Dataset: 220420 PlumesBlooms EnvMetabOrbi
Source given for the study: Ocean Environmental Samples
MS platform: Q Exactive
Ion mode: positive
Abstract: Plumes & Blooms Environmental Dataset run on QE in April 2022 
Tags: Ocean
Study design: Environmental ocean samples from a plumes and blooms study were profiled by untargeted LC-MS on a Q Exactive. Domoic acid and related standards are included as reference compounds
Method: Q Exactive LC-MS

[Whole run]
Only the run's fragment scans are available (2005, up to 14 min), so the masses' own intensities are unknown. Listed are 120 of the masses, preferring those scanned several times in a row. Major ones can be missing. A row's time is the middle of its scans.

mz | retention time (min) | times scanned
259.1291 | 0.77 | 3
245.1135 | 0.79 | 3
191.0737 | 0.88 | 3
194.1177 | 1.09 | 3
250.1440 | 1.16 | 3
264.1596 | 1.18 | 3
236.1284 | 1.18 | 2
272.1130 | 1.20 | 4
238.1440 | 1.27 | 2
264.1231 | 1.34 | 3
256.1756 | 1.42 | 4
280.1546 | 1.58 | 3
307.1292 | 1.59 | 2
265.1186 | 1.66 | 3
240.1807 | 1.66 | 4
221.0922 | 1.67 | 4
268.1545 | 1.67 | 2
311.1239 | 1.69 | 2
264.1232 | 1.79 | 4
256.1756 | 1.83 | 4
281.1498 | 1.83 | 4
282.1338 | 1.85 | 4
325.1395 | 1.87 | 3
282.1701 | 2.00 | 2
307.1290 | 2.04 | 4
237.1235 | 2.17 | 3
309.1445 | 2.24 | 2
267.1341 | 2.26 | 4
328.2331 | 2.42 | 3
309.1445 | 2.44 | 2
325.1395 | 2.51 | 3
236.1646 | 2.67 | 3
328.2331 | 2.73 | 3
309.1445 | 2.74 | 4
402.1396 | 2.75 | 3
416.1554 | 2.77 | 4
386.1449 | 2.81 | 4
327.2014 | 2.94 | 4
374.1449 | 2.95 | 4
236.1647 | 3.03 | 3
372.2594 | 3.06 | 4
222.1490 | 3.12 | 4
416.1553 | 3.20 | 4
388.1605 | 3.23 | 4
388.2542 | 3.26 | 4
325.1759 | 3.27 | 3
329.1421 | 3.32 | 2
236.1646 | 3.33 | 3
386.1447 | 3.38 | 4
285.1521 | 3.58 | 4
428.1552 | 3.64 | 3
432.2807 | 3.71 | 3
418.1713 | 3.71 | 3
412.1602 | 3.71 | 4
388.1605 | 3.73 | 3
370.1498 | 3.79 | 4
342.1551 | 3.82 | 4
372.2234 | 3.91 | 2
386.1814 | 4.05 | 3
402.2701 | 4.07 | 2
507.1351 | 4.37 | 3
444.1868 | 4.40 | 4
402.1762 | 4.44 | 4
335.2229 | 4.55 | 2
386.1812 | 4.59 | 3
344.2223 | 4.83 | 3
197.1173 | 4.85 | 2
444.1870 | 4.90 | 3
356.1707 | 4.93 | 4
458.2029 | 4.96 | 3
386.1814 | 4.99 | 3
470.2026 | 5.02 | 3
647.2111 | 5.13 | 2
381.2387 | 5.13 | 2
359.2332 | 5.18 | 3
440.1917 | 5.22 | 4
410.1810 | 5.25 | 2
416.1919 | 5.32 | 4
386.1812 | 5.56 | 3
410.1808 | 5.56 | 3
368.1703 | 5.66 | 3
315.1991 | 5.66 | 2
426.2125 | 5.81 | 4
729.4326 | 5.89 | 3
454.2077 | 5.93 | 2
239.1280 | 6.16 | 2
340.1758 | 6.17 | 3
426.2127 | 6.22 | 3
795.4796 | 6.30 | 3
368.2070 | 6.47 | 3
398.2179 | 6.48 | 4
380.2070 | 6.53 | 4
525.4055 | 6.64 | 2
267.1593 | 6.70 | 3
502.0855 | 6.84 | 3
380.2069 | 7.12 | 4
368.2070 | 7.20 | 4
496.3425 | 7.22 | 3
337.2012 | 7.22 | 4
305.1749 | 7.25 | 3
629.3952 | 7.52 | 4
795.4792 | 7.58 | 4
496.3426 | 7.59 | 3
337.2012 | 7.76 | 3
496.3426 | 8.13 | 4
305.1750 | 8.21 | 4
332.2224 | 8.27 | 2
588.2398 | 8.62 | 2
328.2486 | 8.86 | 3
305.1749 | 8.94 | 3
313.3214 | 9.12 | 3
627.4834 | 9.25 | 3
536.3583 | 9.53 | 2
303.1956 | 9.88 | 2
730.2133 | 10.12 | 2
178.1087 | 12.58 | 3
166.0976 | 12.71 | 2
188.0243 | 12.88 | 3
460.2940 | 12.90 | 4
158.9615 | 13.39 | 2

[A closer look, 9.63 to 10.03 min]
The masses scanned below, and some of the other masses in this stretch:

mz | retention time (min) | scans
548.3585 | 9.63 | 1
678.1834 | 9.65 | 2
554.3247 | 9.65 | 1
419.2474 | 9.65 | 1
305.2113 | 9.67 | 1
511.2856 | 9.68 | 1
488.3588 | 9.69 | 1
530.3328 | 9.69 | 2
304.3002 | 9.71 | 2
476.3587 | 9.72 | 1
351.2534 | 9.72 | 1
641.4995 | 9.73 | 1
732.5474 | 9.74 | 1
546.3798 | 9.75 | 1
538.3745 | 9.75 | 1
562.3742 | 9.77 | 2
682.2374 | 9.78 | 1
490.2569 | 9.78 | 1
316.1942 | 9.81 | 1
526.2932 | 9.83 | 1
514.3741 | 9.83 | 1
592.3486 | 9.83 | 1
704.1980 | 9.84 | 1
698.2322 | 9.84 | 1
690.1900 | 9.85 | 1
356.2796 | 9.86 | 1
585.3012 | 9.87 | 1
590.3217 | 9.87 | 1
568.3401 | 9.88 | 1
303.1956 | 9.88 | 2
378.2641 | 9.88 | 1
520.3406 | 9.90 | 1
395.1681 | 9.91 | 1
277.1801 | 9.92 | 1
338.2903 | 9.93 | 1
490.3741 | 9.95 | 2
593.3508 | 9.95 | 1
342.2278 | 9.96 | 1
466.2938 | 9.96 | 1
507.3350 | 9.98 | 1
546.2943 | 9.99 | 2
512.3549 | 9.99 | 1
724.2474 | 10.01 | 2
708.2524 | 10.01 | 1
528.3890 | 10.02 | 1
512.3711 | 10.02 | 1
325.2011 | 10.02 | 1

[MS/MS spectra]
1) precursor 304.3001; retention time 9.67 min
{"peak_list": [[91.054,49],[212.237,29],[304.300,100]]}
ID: Assigned product ions: 212.237 C14H30N+, 91.054 C7H7+. [M]+ of C21H38N: Benzododecinium, CCCCCCCCCCCC[N+](C)(C)Cc1ccccc1, or an isomer much like it. (p = 0.97) Likely class: Benzene and substituted derivatives.

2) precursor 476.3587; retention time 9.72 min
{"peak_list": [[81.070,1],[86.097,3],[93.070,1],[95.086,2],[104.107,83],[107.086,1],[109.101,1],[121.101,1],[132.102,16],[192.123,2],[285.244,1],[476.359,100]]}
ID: Assigned ions: 132.102 C6H14NO2+, 104.107 C5H14NO+. Best ion formula, uncertain: C25H50NO7+. (p = 0.72)

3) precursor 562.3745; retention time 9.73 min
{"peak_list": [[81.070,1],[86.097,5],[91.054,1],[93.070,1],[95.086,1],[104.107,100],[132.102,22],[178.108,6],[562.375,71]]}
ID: Fragment formulas: 132.102 C6H14NO2+, 104.107 C5H14NO+. Best ion formula, uncertain: C32H52NO7+. (p = 0.85) Likely class: Glycerolipids.

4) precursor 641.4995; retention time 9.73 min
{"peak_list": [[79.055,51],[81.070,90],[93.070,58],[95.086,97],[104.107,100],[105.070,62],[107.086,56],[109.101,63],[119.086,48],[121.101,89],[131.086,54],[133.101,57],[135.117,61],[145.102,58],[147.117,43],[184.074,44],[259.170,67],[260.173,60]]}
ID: Fragments with one fitting formula: 121.101 C9H13+, 109.101 C8H13+, 104.107 C5H14NO+, 95.086 C7H11+, 81.070 C6H9+. Possible markers: 104.107 (choline).

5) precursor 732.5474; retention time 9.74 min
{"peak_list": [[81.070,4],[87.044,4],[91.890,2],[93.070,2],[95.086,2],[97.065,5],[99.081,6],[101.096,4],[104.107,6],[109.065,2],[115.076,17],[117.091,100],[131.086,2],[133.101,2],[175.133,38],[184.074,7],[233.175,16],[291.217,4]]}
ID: Fragments: 233.175 C12H25O4+, 175.133 C9H19O3+, 117.091 C6H13O2+, 115.076 C6H11O2+. Likely PPG (12), CC(O)COC(C)COC(C)COC(C)COC(C)COC(C)COC(C)COC(C)COC(C)COC(C)COC(C)COC(C)CO (C36H74O13, [M+NH4]+). (p = 0.87).
Structure candidates for C36H74O13 [M+NH4]+, most likely first:
- PPG (12), CC(O)COC(C)COC(C)COC(C)COC(C)COC(C)COC(C)COC(C)COC(C)COC(C)COC(C)COC(C)CO 0.87
- not listed 0.13

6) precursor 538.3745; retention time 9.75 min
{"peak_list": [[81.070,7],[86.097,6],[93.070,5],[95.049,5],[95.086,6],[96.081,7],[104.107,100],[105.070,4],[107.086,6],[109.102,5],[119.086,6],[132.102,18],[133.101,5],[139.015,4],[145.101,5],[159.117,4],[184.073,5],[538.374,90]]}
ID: Peaks explained: 132.102 C6H14NO2+, 104.107 C5H14NO+, 96.081 C6H10N+, 95.086 C7H11+, 86.097 C5H12N+, 81.070 C6H9+. [M+H]+ of C30H51NO7; probably LDGCC 20:4, CCC=CCC=CCC=CCC=CCCCCCCC(=O)OCC(O)COC(OCC[N+](C)(C)C)C(=O)[O-] or a near isomer. (p = 0.81).
Structure candidates for C30H51NO7 [M+H]+, most likely first:
- LDGCC 20:4, CCC=CCC=CCC=CCC=CCCCCCCC(=O)OCC(O)COC(OCC[N+](C)(C)C)C(=O)[O-] 0.35
- not listed 0.65

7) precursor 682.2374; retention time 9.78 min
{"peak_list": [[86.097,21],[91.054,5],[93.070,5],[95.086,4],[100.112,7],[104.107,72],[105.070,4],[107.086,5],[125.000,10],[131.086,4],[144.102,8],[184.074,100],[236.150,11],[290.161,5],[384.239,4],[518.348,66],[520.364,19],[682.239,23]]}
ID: Fragments with one fitting formula: 144.102 C7H14NO2+, 107.086 C8H11+, 104.107 C5H14NO+, 100.112 C6H14N+, 86.097 C5H12N+. Possible markers: 104.107 (choline).

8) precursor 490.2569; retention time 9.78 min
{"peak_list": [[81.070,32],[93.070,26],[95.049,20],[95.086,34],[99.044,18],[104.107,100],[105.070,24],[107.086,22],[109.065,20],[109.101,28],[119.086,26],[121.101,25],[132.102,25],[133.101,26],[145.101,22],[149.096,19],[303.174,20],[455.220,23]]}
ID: Neutral losses: H2O + NH3 to 455.220. Best ion formula, uncertain: C23H41NO8P+. Another ion of the same compound would help confirm this. (p = 0.57)

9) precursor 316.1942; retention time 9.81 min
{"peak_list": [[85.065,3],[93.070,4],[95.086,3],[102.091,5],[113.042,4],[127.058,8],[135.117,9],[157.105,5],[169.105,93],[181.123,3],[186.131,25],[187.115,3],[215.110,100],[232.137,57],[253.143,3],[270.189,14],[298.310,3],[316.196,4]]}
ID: Assigned product ions: 232.137 C11H22NO2S+, 215.110 C11H19O2S+, 186.131 C10H20NS+, 169.105 C10H17S+. Ion C16H30NO3S+, likely [M+H]+ of C16H29NO3S; structure open. (p = 0.94)

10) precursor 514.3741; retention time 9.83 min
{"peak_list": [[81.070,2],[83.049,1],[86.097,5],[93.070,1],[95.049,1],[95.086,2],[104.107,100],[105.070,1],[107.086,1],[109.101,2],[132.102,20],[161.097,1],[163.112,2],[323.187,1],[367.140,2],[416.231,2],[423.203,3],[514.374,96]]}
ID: Fragment formulas: 132.102 C6H14NO2+, 104.107 C5H14NO+, 86.097 C5H12N+. [M+H]+ of C28H51NO7; a weak lead is LDGCC 18:2, CCCCCC=CCC=CCCCCCCCC(=O)OCC(O)COC(OCC[N+](C)(C)C)C(=O)[O-] or something close to it. (p = 0.53)

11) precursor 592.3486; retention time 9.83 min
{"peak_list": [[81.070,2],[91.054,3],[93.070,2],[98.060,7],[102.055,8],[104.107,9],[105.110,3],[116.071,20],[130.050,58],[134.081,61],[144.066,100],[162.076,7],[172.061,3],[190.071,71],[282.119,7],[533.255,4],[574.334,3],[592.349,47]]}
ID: Best ion formula, uncertain: C32H50NO9+. This scan alone may not settle the call. (p = 0.73)

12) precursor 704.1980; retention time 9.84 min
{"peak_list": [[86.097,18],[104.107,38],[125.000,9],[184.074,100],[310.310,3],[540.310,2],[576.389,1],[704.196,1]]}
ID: Fragments with one fitting formula: 104.107 C5H14NO+, 86.097 C5H12N+. Possible markers: 104.107 (choline).

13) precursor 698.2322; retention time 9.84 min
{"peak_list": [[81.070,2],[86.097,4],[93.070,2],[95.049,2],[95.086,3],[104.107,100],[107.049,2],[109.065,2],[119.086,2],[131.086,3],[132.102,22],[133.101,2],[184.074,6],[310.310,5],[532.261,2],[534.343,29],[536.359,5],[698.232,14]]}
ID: Fragments with one fitting formula: 132.102 C6H14NO2+, 104.107 C5H14NO+. Possible markers: 104.107 (choline).

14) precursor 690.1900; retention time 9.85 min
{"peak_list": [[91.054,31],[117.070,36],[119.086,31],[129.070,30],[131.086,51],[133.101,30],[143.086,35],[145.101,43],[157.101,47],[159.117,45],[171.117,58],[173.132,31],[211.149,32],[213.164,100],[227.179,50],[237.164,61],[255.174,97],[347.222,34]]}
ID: Fragments with one fitting formula: 171.117 C13H15+, 159.117 C12H15+, 157.101 C12H13+, 145.101 C11H13+, 131.086 C10H11+. Tentative formulas, best first: C28H36NO19+ 0.14.

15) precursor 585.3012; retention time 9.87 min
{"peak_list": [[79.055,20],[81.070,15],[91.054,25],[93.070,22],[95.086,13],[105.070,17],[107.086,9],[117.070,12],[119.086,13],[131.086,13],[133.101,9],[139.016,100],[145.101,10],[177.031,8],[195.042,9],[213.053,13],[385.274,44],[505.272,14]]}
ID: Fragments with one fitting formula: 105.070 C8H9+, 93.070 C7H9+, 91.054 C7H7+, 81.070 C6H9+, 79.055 C6H7+. Possible markers: 91.054 (benzyl or tropylium).

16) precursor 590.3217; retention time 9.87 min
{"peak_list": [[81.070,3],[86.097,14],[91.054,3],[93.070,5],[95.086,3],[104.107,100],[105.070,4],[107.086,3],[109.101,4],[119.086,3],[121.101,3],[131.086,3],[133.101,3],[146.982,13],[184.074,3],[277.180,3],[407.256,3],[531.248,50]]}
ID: Neutral losses: C3H9N to 531.248. Assigned product ions: 531.248 C27H41NaO7P+, 104.107 C5H14NO+. Tentatively the lipid LPC 22:6 (C30H50NO7P, [M+Na]+). (p = 0.67)

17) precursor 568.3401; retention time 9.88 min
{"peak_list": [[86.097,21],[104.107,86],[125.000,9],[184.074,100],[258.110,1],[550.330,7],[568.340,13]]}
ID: Comes out with scan 16, and the two masses fit one molecule, C30H50NO7P, as [M+Na]+ there and [M+H]+ here. Fragment formulas: 184.074 C5H15NO4P+, 104.107 C5H14NO+, 86.097 C5H12N+. Lipid: LPC 22:6 (C30H50NO7P, [M+H]+).

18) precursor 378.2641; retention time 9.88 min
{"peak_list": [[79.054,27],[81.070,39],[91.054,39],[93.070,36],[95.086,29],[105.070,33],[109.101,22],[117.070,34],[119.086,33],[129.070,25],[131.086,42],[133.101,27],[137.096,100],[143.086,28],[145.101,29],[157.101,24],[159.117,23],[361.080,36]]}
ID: Peaks explained: 137.096 C9H13O+, 131.086 C10H11+. The ion is C22H36NO4+. (p = 1.00)

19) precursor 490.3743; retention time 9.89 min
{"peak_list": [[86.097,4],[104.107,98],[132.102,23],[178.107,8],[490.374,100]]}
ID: Fragment formulas: 132.102 C6H14NO2+, 104.107 C5H14NO+. [M+H]+ of C26H51NO7; probably LDGCC 16:0, CCCCCCCCCCCCCCCC(=O)OCC(O)COC(OCC[N+](C)(C)C)C(=O)[O-] or a near isomer. (p = 0.84)

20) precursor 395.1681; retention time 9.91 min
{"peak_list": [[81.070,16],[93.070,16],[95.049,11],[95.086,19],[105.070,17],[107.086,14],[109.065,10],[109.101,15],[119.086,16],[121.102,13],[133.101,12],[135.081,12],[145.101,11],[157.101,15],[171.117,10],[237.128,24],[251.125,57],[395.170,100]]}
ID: Fragment formulas: 251.125 C12H20NaO4+, 237.128 C17H17O+. Best ion formula, uncertain: C18H28NaO8+. (p = 0.56)

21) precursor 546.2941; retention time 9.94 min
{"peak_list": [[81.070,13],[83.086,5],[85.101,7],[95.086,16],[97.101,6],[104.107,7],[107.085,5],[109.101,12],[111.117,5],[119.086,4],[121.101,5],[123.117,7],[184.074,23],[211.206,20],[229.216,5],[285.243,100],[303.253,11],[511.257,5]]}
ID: Fragments: 285.243 C17H33O3+, 211.206 C14H27O+. Tentatively the lipid SQMG 14:0 (C23H44O11S, [M+NH4]+). (p = 0.53)

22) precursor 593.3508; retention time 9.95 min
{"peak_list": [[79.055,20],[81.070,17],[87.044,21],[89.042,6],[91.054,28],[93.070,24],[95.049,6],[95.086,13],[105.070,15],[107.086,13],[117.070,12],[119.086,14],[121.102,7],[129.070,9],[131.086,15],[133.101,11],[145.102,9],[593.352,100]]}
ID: Fragments with one fitting formula: 93.070 C7H9+, 91.054 C7H7+, 87.044 C4H7O2+, 81.070 C6H9+, 79.055 C6H7+. Possible markers: 91.054 (benzyl or tropylium). Tentative formulas, best first: C33H53O7S+ 0.14; C27H54NaO12+ 0.09.

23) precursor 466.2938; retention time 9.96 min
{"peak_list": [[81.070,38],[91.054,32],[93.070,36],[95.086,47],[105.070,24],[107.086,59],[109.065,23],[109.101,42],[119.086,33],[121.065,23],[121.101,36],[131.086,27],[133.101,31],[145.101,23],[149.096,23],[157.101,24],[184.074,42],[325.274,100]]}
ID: Neutral losses: C2H8NO4P to 325.274. Tentative formulas, best first: C22H45NO7P+ 0.55. The first would be C22H44NO7P as [M+H]+. Under C22H45NO7P+: fragment formulas: 325.274 C20H37O3+, 107.086 C8H11+.

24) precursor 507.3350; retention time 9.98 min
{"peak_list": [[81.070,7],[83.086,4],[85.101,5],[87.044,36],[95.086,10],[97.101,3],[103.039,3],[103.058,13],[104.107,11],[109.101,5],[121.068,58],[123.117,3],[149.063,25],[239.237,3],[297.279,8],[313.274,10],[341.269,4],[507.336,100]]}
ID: Fragments with one fitting formula: 109.101 C8H13+, 104.107 C5H14NO+, 95.086 C7H11+, 87.044 C4H7O2+, 81.070 C6H9+. Possible markers: 104.107 (choline).

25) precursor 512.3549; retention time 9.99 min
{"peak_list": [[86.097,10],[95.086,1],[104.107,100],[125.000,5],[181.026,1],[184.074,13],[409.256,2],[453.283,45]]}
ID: Elutes with scan 19, and the two masses fit one molecule, C26H51NO7, as [M+H]+ there and [M+Na]+ here. Neutral losses: C3H9N to 453.283. [M+Na]+ of C26H51NO7; a weak lead is LDGCC 16:0, CCCCCCCCCCCCCCCC(=O)OCC(O)COC(OCC[N+](C)(C)C)C(=O)[O-] or something close to it. Another ion of the same compound would help confirm this. (p = 0.61)

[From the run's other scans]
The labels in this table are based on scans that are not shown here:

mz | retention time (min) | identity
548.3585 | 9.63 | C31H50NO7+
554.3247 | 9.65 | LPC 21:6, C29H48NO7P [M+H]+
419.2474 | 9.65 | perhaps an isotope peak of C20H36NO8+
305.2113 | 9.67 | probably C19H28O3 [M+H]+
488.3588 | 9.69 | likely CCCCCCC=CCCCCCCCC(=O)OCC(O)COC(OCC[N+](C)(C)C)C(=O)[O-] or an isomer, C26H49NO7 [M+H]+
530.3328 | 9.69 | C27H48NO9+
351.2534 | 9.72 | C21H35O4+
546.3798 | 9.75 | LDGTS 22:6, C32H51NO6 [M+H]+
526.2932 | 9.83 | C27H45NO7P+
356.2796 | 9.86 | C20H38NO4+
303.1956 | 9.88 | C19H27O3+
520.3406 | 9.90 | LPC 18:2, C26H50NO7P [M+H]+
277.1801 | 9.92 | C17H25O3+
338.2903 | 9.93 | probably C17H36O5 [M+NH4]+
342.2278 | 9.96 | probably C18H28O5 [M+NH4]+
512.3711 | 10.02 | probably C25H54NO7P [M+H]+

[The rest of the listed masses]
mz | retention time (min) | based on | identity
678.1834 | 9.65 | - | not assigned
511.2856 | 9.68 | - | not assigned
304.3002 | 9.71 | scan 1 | Benzododecinium or an isomer, C21H38N [M]+, usually a lab contaminant
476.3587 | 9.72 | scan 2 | tentatively C25H50NO7+
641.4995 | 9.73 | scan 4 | not assigned
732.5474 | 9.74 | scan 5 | likely PPG (12), C36H74O13 [M+NH4]+, usually a lab contaminant
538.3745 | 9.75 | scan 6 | likely LDGCC 20:4 or an isomer, C30H51NO7 [M+H]+
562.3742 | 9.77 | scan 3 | tentatively C32H52NO7+
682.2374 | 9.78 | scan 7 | not assigned
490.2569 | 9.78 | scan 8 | tentatively C23H41NO8P+
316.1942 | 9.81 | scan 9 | probably C16H29NO3S [M+H]+
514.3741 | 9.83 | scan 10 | tentatively LDGCC 18:2 or an isomer, C28H51NO7 [M+H]+
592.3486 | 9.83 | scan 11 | tentatively C32H50NO9+
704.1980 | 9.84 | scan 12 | not assigned
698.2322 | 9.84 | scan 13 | not assigned
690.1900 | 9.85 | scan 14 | not assigned
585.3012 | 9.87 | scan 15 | not assigned
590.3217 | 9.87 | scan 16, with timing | probably [M+Na]+ of the molecule that gives 568.3401 (LPC 22:6)
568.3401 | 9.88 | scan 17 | LPC 22:6, C30H50NO7P [M+H]+
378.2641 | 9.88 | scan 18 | C22H36NO4+
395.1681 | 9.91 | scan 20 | tentatively C18H28NaO8+
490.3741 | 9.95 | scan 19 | likely LDGCC 16:0 or an isomer, C26H51NO7 [M+H]+
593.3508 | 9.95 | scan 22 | not assigned
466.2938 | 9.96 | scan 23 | not assigned
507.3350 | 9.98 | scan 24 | not assigned
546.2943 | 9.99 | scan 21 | tentatively SQMG 14:0, C23H44O11S [M+NH4]+
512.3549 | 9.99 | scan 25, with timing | probably [M+Na]+ of the molecule that gives 490.3741 (likely LDGCC 16:0 or an isomer)
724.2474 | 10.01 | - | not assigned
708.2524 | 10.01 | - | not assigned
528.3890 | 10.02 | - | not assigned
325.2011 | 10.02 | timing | probably [M+H]+ of the molecule that gives 342.2278 (C18H28O5)

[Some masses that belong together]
- At 9.88 min, 2 masses probably come from one molecule, LPC 22:6 (C30H50NO7P): 568.3401 [M+H]+ and 590.3217 [M+Na]+.
- At 9.95 min, 2 masses probably come from one molecule, likely LDGCC 16:0 or an isomer (C26H51NO7): 490.3741 [M+H]+ and 512.3549 [M+Na]+.
- At 9.96 min, 2 masses probably come from one molecule, C18H28O5: 342.2278 [M+NH4]+ and 325.2011 [M+H]+.